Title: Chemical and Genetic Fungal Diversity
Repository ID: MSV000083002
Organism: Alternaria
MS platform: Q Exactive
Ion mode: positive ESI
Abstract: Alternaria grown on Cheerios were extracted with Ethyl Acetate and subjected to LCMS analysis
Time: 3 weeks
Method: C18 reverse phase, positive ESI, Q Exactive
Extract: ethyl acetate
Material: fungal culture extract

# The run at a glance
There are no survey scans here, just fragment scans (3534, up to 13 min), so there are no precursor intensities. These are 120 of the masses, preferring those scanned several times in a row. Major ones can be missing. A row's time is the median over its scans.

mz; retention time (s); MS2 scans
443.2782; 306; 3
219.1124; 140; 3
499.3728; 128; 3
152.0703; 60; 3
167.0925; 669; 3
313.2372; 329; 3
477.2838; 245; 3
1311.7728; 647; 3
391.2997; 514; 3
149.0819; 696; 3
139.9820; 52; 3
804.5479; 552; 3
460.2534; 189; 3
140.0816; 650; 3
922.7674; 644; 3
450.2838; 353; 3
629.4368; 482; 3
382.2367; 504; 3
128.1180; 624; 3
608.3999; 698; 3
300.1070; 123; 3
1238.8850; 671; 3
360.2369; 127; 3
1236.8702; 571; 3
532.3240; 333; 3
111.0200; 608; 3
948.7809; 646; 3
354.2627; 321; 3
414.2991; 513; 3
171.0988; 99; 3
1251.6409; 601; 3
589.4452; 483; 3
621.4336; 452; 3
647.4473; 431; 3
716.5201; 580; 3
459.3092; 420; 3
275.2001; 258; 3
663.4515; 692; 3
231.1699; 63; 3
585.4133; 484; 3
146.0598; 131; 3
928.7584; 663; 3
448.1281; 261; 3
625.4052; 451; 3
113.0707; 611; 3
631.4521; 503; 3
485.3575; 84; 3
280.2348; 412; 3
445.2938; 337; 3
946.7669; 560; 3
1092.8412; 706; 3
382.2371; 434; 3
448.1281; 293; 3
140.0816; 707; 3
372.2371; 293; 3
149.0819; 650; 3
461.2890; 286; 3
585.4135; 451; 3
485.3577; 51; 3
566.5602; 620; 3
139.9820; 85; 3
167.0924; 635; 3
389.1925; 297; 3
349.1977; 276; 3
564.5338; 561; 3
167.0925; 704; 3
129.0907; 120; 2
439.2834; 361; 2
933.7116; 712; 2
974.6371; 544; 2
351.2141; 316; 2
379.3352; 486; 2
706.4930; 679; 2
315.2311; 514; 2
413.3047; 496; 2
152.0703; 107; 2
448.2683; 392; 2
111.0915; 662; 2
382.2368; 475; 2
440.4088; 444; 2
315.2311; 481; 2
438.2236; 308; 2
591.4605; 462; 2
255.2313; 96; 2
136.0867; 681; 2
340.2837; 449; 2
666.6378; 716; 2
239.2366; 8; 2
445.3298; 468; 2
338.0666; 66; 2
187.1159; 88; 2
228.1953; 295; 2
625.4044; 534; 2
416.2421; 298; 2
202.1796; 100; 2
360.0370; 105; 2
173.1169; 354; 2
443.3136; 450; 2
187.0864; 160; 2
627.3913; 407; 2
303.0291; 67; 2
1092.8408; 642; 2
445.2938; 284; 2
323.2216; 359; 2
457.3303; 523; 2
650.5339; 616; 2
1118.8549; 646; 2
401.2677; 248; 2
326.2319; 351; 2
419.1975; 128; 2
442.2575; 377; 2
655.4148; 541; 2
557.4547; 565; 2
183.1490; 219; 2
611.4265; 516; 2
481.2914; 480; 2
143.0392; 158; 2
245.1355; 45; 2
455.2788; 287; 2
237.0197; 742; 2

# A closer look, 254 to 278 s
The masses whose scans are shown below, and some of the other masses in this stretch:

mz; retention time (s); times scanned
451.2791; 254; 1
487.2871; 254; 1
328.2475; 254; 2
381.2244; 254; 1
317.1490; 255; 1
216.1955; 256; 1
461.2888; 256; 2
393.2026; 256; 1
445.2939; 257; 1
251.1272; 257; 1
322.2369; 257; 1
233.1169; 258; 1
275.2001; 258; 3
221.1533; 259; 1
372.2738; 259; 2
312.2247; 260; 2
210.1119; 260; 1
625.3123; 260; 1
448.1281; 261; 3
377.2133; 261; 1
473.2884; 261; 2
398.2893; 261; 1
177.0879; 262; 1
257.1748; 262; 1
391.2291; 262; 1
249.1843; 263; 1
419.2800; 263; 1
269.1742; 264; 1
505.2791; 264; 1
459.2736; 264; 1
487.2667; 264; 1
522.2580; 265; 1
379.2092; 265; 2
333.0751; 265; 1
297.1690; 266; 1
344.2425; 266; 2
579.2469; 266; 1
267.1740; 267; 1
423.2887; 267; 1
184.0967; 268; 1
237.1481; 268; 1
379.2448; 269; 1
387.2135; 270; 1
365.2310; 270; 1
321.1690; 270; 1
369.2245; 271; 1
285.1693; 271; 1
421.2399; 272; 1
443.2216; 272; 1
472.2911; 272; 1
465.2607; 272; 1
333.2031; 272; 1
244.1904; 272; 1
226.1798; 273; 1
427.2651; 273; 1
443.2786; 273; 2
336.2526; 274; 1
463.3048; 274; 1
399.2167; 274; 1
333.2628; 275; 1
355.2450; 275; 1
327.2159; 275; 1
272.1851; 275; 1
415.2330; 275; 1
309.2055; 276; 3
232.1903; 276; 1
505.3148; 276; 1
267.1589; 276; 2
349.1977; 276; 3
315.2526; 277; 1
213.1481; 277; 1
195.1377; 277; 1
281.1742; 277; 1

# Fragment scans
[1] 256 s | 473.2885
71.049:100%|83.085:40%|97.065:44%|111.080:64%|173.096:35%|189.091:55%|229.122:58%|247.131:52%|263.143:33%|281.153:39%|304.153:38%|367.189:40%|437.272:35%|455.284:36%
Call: Ion formula C28H41O6+; adduct and structure open. (p = 0.93).
Peak assignments: 281.153: C19H21O2+; 247.131: C15H19O3+; 229.122: C15H17O2+; 189.091: C12H13O2+; 173.096: C12H13O+; 111.080: C7H11O+; 97.065: C6H9O+; 83.085: C6H11+; 71.049: C4H7O+

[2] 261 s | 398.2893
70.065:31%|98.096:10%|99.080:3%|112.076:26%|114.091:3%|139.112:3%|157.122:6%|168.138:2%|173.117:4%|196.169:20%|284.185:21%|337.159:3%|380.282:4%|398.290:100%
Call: Best ion formula, uncertain: C22H40NO5+. (p = 0.81).
Peak assignments: 398.290: precursor; 284.185: C15H26NO4+; 196.169: C12H22NO+; 173.117: C9H17O3+; 168.138: C10H18NO+; 157.122: C9H17O2+; 139.112: C9H15O+; 114.091: C6H12NO+; 112.076: C6H10NO+; 99.080: C6H11O+; 98.096: C6H12N+; 70.065: C4H8N+

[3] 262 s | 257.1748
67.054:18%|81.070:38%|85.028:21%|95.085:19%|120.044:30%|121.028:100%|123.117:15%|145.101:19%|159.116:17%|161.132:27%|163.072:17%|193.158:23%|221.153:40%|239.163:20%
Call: Likely formula C14H24O4 ([M+H]+, ion C14H25O4+). (p = 0.83).
Peak assignments: 239.163: C14H23O3+ (H2O lost); 221.153: C14H21O2+ (2 H2O lost); 193.158: C13H21O+ (CH2O2 + H2O lost); 161.132: C12H17+; 159.116: C12H15+; 145.101: C11H13+; 123.117: C9H15+; 121.028: C7H5O2+; 95.085: C7H11+; 85.028: C4H5O2+; 81.070: C6H9+; 67.054: C5H7+

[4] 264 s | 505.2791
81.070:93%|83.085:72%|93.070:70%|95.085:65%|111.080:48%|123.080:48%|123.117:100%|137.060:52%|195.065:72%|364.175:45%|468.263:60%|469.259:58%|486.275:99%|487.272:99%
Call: Ion formula C28H41O8+; adduct and structure open. (p = 0.93).
Peak assignments: 195.065: C10H11O4+; 137.060: C8H9O2+; 123.117: C9H15+; 123.080: C8H11O+; 111.080: C7H11O+; 95.085: C7H11+; 93.070: C7H9+; 83.085: C6H11+; 81.070: C6H9+

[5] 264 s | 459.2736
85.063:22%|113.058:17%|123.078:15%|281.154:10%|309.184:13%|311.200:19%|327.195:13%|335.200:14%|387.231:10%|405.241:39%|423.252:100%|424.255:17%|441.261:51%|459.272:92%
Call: Ion formula C27H39O6+; adduct and structure open. (p = 1.00).
Peak assignments: 459.272: precursor; 441.261: C27H37O5+ (H2O lost); 423.252: C27H35O4+ (2 H2O lost); 405.241: C27H33O3+ (3 H2O lost); 387.231: C27H31O2+; 327.195: C21H27O3+; 311.200: C21H27O2+; 309.184: C21H25O2+; 281.154: C19H21O2+

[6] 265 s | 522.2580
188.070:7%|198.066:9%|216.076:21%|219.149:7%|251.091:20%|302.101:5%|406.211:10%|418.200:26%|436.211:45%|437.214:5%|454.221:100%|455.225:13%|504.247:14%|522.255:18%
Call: Likely formula C29H35N3O6 ([M+H]+, ion C29H36N3O6+). A better scan would help confirm this. (p = 0.73).
Peak assignments: 522.255: precursor; 504.247: C29H34N3O5+ (H2O lost); 454.221: C26H32NO6+ (C3H4N2 lost); 436.211: C26H30NO5+ (C3H6N2O lost); 418.200: C26H28NO4+; 406.211: C24H28N3O3+; 302.101: C16H16NO5+; 251.091: C13H15O5+; 219.149: C13H19N2O+; 216.076: C11H10N3O2+; 198.066: C11H8N3O+; 188.070: C11H10NO2+

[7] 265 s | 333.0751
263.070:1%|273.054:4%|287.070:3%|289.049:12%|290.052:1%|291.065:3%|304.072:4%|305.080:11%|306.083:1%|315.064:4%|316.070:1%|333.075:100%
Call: Ion formula C20H13O5+; adduct and structure open. (p = 0.99).
Peak assignments: 333.075: precursor; 315.064: C20H11O4+ (H2O lost); 305.080: C19H13O4+ (CO lost); 304.072: C19H12O4+•; 291.065: C18H11O4+ (C2H2O lost); 287.070: C19H11O3+ (CH2O2 lost); 263.070: C17H11O3+ (C3H2O2 lost)

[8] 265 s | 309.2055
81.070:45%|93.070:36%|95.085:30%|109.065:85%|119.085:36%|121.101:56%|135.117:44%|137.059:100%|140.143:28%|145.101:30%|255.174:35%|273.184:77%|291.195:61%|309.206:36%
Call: Ion formula C18H29O4+; adduct and structure open. (p = 0.99).
Peak assignments: 309.206: precursor; 291.195: C18H27O3+ (H2O lost); 273.184: C18H25O2+ (2 H2O lost); 255.174: C18H23O+ (3 H2O lost); 145.101: C11H13+; 137.059: C8H9O2+; 135.117: C10H15+; 119.085: C9H11+; 109.065: C7H9O+; 95.085: C7H11+; 93.070: C7H9+; 81.070: C6H9+

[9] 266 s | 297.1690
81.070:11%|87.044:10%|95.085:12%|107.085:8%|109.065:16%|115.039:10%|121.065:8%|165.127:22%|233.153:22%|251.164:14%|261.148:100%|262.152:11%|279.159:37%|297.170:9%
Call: Ion formula C16H25O5+; adduct and structure open. (p = 1.00).
Peak assignments: 297.170: precursor; 279.159: C16H23O4+ (H2O lost); 261.148: C16H21O3+ (2 H2O lost); 251.164: C15H23O3+ (CH2O2 lost); 233.153: C15H21O2+ (CH2O2 + H2O lost); 165.127: C11H17O+; 121.065: C8H9O+; 115.039: C5H7O3+; 109.065: C7H9O+; 107.085: C8H11+; 95.085: C7H11+; 87.044: C4H7O2+; 81.070: C6H9+

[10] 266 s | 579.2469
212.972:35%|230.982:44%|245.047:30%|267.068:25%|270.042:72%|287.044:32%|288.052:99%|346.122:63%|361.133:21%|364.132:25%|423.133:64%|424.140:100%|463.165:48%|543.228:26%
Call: No confident match or formula.

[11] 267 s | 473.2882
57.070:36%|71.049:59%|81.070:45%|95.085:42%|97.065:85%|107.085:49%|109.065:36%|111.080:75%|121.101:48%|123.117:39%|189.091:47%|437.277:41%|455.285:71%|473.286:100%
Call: Ion formula C28H41O6+; adduct and structure open. (p = 0.94).
Peak assignments: 473.286: precursor; 189.091: C12H13O2+; 123.117: C9H15+; 111.080: C7H11O+; 109.065: C7H9O+; 107.085: C8H11+; 97.065: C6H9O+; 95.085: C7H11+; 81.070: C6H9+; 71.049: C4H7O+; 57.070: C4H9+

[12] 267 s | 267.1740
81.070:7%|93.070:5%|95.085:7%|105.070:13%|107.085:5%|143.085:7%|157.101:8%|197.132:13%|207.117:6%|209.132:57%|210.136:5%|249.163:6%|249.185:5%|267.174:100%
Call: Ion formula C19H23O+; adduct and structure open. (p = 0.99).
Peak assignments: 267.174: precursor; 249.163: C19H21+ (H2O lost); 209.132: C16H17+ (C3H6O lost); 207.117: C16H15+ (C3H8O lost); 197.132: C15H17+ (C4H6O lost); 157.101: C12H13+; 143.085: C11H11+; 107.085: C8H11+; 105.070: C8H9+; 95.085: C7H11+; 93.070: C7H9+; 81.070: C6H9+

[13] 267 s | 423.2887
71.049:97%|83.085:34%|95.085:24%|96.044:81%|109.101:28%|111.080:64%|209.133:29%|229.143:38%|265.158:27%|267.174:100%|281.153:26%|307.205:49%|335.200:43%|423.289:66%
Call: Best ion formula, uncertain: C28H39O3+. (p = 0.83).
Peak assignments: 423.289: precursor; 335.200: C23H27O2+ (C5H12O lost); 307.205: C22H27O+; 281.153: C19H21O2+; 267.174: C19H23O+; 265.158: C19H21O+; 209.133: C16H17+; 111.080: C7H11O+; 109.101: C8H13+; 95.085: C7H11+; 83.085: C6H11+; 71.049: C4H7O+

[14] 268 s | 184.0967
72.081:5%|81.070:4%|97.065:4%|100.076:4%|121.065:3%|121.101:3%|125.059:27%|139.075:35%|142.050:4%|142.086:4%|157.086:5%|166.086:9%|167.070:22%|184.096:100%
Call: Ion formula C9H14NO3+; adduct and structure open. (p = 1.00).
Peak assignments: 184.096: precursor; 167.070: C9H11O3+ (NH3 lost); 166.086: C9H12NO2+ (H2O lost); 157.086: C8H13O3+ (HCN lost); 142.086: C7H12NO2+ (C2H2O lost); 142.050: C6H8NO3+ (C3H6 lost); 139.075: C8H11O2+ (CH3NO lost); 125.059: C7H9O2+ (C2H5NO lost); 121.065: C8H9O+ (CH5NO2 lost); 100.076: C5H10NO+ (C4H4O2 lost); 97.065: C6H9O+ (C3H5NO2 lost); 81.070: C6H9+; 72.081: C4H10N+

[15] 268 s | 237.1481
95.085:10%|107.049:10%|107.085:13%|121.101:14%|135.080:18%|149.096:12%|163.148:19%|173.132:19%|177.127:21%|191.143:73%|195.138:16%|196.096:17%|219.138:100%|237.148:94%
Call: Likely formula C14H20O3 ([M+H]+, ion C14H21O3+). (p = 0.77).
Peak assignments: 237.148: precursor; 219.138: C14H19O2+ (H2O lost); 195.138: C12H19O2+ (C2H2O lost); 191.143: C13H19O+ (CH2O2 lost); 177.127: C12H17O+ (C2H4O2 lost); 173.132: C13H17+ (CH2O2 + H2O lost); 163.148: C12H19+ (C2H2O3 lost); 149.096: C10H13O+ (C4H8O2 lost); 135.080: C9H11O+; 107.085: C8H11+; 107.049: C7H7O+; 95.085: C7H11+

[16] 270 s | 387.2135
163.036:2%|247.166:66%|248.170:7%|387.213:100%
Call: Likely formula C21H32O5 ([M+Na]+, ion C21H32NaO5+). (p = 0.98).
Peak assignments: 387.213: precursor; 247.166: C14H24NaO2+
Structure candidates for C21H32O5 [M+Na]+, most likely first: Talarolutin B, CC1CC(=O)C2=C(O1)OC1(C)CCC3C(C)(C)C(O)CC(O)C3(C)C1C2, p=22%; Tricycloalternarene 6a, CC(CCC(O)C(C)(C)O)C1=CCC2(C)OC3=C(CC12)C(=O)CCC3O, p=11%; Tricycloalternarene E, CC(CO)CCCC(C)C1=CCC2(C)OC3=C(CC12O)C(=O)C(O)CC3, p=11%; Tricycloalternarene 6b, CC(CCC(O)C(C)(C)O)C1=CCC2(C)OC3=C(CC12)C(=O)C(O)CC3, p=8%; not listed, p=48%

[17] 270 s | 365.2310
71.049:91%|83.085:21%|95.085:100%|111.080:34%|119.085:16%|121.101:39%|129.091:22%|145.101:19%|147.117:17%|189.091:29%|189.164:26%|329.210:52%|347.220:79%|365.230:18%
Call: Elutes with scan 16, and the two masses fit one molecule, C21H32O5, as [M+Na]+ there and [M+H]+ here. So this ion is probably C21H33O5+.
Peak assignments: 365.230: precursor; 347.220: C21H31O4+ (H2O lost); 329.210: C21H29O3+ (2 H2O lost); 189.164: C14H21+; 189.091: C12H13O2+; 147.117: C11H15+; 145.101: C11H13+; 129.091: C7H13O2+; 119.085: C9H11+; 111.080: C7H11O+; 95.085: C7H11+; 83.085: C6H11+; 71.049: C4H7O+

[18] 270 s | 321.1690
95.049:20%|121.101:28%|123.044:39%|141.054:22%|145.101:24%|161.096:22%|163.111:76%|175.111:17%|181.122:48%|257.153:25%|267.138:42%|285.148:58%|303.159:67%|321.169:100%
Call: Likely formula C18H24O5 ([M+H]+, ion C18H25O5+). (p = 0.97).
Peak assignments: 321.169: precursor; 303.159: C18H23O4+ (H2O lost); 285.148: C18H21O3+ (2 H2O lost); 267.138: C18H19O2+ (3 H2O lost); 257.153: C17H21O2+ (CH2O2 + H2O lost); 181.122: C11H17O2+; 175.111: C12H15O+; 163.111: C11H15O+; 161.096: C11H13O+; 145.101: C11H13+; 141.054: C7H9O3+; 123.044: C7H7O2+; 95.049: C6H7O+
Structure candidates for C18H24O5 [M+H]+, most likely first: CC12CCC3C(CCC4(O)C(O)C(=O)C=CC34O)C1CCC2=O, p=4%; Tricycloalternarene L, CC(CCC(=O)O)C1=CCC2(C)OC3=C(CC12)C(=O)CCC3O, p=3%; Tricycloalternarene a, CC(CCC(=O)O)C1=CCC2(C)OC3=C(CC12)C(=O)C(O)CC3, p=3%; not listed, p=90%

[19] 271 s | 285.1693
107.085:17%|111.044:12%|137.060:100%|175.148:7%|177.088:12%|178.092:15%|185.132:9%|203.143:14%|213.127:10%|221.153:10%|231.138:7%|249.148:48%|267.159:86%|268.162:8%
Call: Ion formula C15H25O5+; adduct and structure open. (p = 1.00).
Peak assignments: 267.159: C15H23O4+ (H2O lost); 249.148: C15H21O3+ (2 H2O lost); 231.138: C15H19O2+ (3 H2O lost); 221.153: C14H21O2+ (CH2O2 + H2O lost); 213.127: C15H17O+; 203.143: C14H19O+; 185.132: C14H17+; 175.148: C13H19+; 137.060: C8H9O2+; 111.044: C6H7O2+; 107.085: C8H11+

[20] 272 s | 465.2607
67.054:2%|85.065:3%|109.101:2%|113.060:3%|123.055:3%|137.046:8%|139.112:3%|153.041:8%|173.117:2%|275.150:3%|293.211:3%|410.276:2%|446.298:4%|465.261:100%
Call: Best ion formula, uncertain: C27H38NaO5+. This ion alone may not settle the call.

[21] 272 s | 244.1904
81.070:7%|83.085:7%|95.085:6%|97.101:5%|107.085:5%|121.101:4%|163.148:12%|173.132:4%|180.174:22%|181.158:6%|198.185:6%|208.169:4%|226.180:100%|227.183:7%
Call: Likely formula C13H25NO3 ([M+H]+, ion C13H26NO3+). (p = 0.99). Likely class: Fatty Acyls.
Peak assignments: 226.180: C13H24NO2+ (H2O lost); 198.185: C12H24NO+ (CH2O2 lost); 181.158: C12H21O+ (CH5NO2 lost); 180.174: C12H22N+ (CH2O2 + H2O lost); 173.132: C13H17+; 163.148: C12H19+; 107.085: C8H11+; 97.101: C7H13+; 95.085: C7H11+; 83.085: C6H11+; 81.070: C6H9+
Structure candidates for C13H25NO3 [M+H]+, most likely first: 13-amino-13-oxotridecanoic acid, NC(=O)CCCCCCCCCCCC(=O)O (in silico), p=21%; not listed, p=79%

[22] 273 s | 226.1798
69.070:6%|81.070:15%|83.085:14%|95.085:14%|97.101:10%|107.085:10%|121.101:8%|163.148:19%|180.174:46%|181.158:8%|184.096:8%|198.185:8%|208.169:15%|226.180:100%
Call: Comes out with scan 21, and together they fit one molecule, C13H25NO3, as [M+H]+ there and [M+H-H2O]+ here. So this ion is probably C13H24NO2+.
Peak assignments: 226.180: precursor; 208.169: C13H22NO+ (H2O lost); 198.185: C12H24NO+ (CO lost); 181.158: C12H21O+ (CH3NO lost); 180.174: C12H22N+ (CH2O2 lost); 163.148: C12H19+ (CH5NO2 lost); 107.085: C8H11+; 97.101: C7H13+; 95.085: C7H11+; 83.085: C6H11+; 81.070: C6H9+; 69.070: C5H9+

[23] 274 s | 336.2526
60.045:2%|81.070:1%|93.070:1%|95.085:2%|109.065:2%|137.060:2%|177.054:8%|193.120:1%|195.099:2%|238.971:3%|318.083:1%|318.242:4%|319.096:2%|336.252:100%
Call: Ion formula C20H34NO3+; adduct and structure open. (p = 0.99).
Peak assignments: 336.252: precursor; 318.242: C20H32NO2+ (H2O lost); 177.054: C10H9O3+; 137.060: C8H9O2+; 109.065: C7H9O+; 95.085: C7H11+; 93.070: C7H9+; 81.070: C6H9+; 60.045: C2H6NO+
Structure candidates for C20H30O3 [M+NH4]+, most likely first: Isosteviol, CC12CCC3C(CCC4C(C)(C(=O)O)CCCC34C)(CC1=O)C2, p=22%; Steviol, C=C1CC23CCC4C(C)(C(=O)O)CCCC4(C)C2CCC1(O)C3, p=9%; CC1(C)CCC2(C)C(CCC3(CO3)C2CC=C(C=O)CC=O)C1, p=3%; not listed, p=66%

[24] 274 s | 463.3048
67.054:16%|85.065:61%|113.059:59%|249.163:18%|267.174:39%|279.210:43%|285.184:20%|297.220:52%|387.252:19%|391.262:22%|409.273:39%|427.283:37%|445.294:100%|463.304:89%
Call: Ion formula C27H43O6+; adduct and structure open. (p = 1.00). Likely class: Steroids and steroid derivatives.
Peak assignments: 463.304: precursor; 445.294: C27H41O5+ (H2O lost); 427.283: C27H39O4+ (2 H2O lost); 409.273: C27H37O3+ (3 H2O lost); 391.262: C27H35O2+; 387.252: C24H35O4+ (C3H8O2 lost); 297.220: C21H29O+; 285.184: C19H25O2+; 249.163: C19H21+; 113.059: C6H9O2+; 85.065: C5H9O+; 67.054: C5H7+

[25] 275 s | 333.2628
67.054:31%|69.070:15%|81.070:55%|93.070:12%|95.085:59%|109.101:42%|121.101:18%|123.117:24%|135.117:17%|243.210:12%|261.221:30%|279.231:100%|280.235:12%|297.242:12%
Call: Likely formula C18H36O5 ([M+H]+, ion C18H37O5+). (p = 0.98). Likely class: Fatty Acyls.
Peak assignments: 297.242: C18H33O3+ (2 H2O lost); 279.231: C18H31O2+ (3 H2O lost); 261.221: C18H29O+; 243.210: C18H27+; 135.117: C10H15+; 123.117: C9H15+; 109.101: C8H13+; 95.085: C7H11+; 93.070: C7H9+; 81.070: C6H9+; 69.070: C5H9+; 67.054: C5H7+

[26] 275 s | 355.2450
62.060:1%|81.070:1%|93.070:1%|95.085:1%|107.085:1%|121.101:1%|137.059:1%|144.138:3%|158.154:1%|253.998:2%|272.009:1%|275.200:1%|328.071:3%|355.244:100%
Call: Elutes with scan 25, and together they fit one molecule, C18H36O5, as [M+H]+ there and [M+Na]+ here. The ion is then C18H36NaO5+.

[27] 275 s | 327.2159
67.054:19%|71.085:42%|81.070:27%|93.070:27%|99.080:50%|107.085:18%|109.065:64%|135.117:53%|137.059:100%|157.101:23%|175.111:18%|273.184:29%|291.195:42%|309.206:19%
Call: Ion formula C18H31O5+; adduct and structure open. (p = 0.97).
Peak assignments: 309.206: C18H29O4+ (H2O lost); 291.195: C18H27O3+ (2 H2O lost); 273.184: C18H25O2+ (3 H2O lost); 175.111: C12H15O+; 157.101: C12H13+; 137.059: C8H9O2+; 135.117: C10H15+; 109.065: C7H9O+; 107.085: C8H11+; 99.080: C6H11O+; 93.070: C7H9+; 81.070: C6H9+; 71.085: C5H11+; 67.054: C5H7+

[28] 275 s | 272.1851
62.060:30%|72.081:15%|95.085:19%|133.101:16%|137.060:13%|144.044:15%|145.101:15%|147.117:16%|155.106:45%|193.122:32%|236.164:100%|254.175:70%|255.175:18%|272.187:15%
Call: Ion formula C14H26NO4+; adduct and structure open. (p = 1.00).
Peak assignments: 272.187: precursor; 254.175: C14H24NO3+ (H2O lost); 236.164: C14H22NO2+ (2 H2O lost); 193.122: C12H17O2+; 155.106: C9H15O2+; 147.117: C11H15+; 145.101: C11H13+; 137.060: C8H9O2+; 133.101: C10H13+; 95.085: C7H11+; 72.081: C4H10N+; 62.060: C2H8NO+

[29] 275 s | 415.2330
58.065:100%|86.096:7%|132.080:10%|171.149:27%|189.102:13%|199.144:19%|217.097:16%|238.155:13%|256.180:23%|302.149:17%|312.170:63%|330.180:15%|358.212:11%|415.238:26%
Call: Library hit: Tentoxin; C22H30N4O4; [M+H]+; CC(C)CC1NC(=O)C(C)N(C)C(=O)CNC(=O)C(=Cc2ccccc2)N(C)C1=O. Regioisomers cannot be ruled out by MS2. Compound class: Organic acids and derivatives / Carboxylic acids and derivatives.
Peak assignments: 415.238: precursor; 358.212: C20H28N3O3+ (C2H3NO lost); 330.180: C18H24N3O3+ (C4H7NO lost); 312.170: C18H22N3O2+; 302.149: C16H20N3O3+; 256.180: C16H22N3+; 238.155: C12H20N3O2+; 217.097: C12H13N2O2+; 199.144: C10H19N2O2+; 189.102: C11H13N2O+; 171.149: C9H19N2O+; 132.080: C9H10N+; 86.096: C5H12N+; 58.065: C3H8N+

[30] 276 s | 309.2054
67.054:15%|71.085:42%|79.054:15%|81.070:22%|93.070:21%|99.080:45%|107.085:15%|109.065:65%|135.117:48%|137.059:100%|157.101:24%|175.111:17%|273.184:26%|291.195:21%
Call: Ion formula C18H29O4+; adduct and structure open. (p = 1.00).
Peak assignments: 291.195: C18H27O3+ (H2O lost); 273.184: C18H25O2+ (2 H2O lost); 175.111: C12H15O+; 157.101: C12H13+; 137.059: C8H9O2+; 135.117: C10H15+; 109.065: C7H9O+; 107.085: C8H11+; 99.080: C6H11O+; 93.070: C7H9+; 81.070: C6H9+; 79.054: C6H7+; 71.085: C5H11+; 67.054: C5H7+

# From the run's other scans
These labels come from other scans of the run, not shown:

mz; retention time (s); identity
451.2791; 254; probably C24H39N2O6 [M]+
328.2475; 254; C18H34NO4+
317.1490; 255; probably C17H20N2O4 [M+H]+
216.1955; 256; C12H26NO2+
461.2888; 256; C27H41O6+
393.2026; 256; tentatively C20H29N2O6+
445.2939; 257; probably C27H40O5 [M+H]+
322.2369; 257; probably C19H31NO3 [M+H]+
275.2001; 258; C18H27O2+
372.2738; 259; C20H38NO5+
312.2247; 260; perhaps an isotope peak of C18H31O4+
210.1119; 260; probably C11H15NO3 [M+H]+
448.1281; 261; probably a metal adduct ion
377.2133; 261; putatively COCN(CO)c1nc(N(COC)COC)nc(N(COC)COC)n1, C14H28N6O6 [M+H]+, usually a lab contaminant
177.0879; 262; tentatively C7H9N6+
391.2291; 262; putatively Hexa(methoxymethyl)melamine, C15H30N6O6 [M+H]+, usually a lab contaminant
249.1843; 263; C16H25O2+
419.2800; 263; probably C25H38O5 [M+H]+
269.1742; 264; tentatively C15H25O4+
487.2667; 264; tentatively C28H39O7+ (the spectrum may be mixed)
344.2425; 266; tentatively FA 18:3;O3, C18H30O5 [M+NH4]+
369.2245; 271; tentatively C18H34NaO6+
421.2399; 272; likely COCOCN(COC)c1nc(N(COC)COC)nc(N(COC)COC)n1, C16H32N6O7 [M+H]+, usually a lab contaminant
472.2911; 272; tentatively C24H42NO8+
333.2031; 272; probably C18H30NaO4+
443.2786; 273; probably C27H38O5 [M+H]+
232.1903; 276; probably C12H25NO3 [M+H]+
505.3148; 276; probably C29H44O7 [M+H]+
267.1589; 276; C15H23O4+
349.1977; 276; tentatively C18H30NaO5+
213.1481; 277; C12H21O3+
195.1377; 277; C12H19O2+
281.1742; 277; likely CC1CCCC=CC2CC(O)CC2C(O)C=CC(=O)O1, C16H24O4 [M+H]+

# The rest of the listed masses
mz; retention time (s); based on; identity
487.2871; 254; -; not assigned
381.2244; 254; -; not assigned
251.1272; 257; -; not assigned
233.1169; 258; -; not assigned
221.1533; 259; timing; probably [M+H-2H2O]+ of the molecule that gives 257.1748 (C14H24O4)
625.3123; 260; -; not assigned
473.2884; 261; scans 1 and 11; C28H41O6+
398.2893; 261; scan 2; tentatively C22H40NO5+
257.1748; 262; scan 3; probably C14H24O4 [M+H]+
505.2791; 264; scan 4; C28H41O8+
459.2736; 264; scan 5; C27H39O6+
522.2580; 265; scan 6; probably C29H35N3O6 [M+H]+
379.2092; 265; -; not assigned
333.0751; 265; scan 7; C20H13O5+
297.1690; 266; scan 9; C16H25O5+
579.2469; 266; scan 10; not assigned
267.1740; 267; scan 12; C19H23O+
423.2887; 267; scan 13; tentatively C28H39O3+
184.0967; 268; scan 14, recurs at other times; C9H14NO3+ (perhaps background, or a peak's tail)
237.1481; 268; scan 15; probably C14H20O3 [M+H]+
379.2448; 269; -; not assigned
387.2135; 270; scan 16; probably C21H32O5 [M+Na]+
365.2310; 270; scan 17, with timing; probably [M+H]+ of the molecule that gives 387.2135 (C21H32O5)
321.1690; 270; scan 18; probably C18H24O5 [M+H]+
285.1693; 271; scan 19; C15H25O5+
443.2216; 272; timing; probably [M+Na]+ of the molecule that gives 421.2399 (likely COCOCN(COC)c1nc(N(COC)COC)nc(N(COC)COC)n1), usually a lab contaminant
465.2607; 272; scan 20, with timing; probably [M+Na]+ of the molecule that gives 443.2786 (C27H38O5)
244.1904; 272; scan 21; probably C13H25NO3 [M+H]+
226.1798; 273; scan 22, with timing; probably [M+H-H2O]+ of the molecule that gives 244.1904 (C13H25NO3)
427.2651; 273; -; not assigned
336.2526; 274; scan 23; C20H34NO3+
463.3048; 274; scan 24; C27H43O6+
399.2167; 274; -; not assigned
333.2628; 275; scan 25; probably C18H36O5 [M+H]+
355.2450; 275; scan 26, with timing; probably [M+Na]+ of the molecule that gives 333.2628 (C18H36O5)
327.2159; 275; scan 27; C18H31O5+
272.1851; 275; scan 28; C14H26NO4+
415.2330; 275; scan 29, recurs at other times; putatively Tentoxin or an isomer, C22H30N4O4 [M+H]+ (perhaps background, or a peak's tail)
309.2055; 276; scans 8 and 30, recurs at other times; C18H29O4+ (perhaps background, or a peak's tail)
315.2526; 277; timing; probably [M+H-H2O]+ of the molecule that gives 333.2628 (C18H36O5)

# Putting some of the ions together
- At 262 s, 2 masses probably come from one molecule, C14H24O4: 257.1748 [M+H]+ and 221.1533 [M+H-2H2O]+.
- At 270 s, 2 masses probably come from one molecule, C21H32O5: 387.2135 [M+Na]+ and 365.2310 [M+H]+.
- At 272 s, 2 masses probably come from one molecule, likely COCOCN(COC)c1nc(N(COC)COC)nc(N(COC)COC)n1 (C16H32N6O7), usually a lab contaminant: 421.2399 [M+H]+ and 443.2216 [M+Na]+.
- At 272 s, 2 masses probably come from one molecule, C13H25NO3: 244.1904 [M+H]+ and 226.1798 [M+H-H2O]+.
- At 273 s, 2 masses probably come from one molecule, C27H38O5: 443.2786 [M+H]+ and 465.2607 [M+Na]+.
- At 275 s, 3 masses probably come from one molecule, C18H36O5: 333.2628 [M+H]+, 355.2450 [M+Na]+ and 315.2526 [M+H-H2O]+.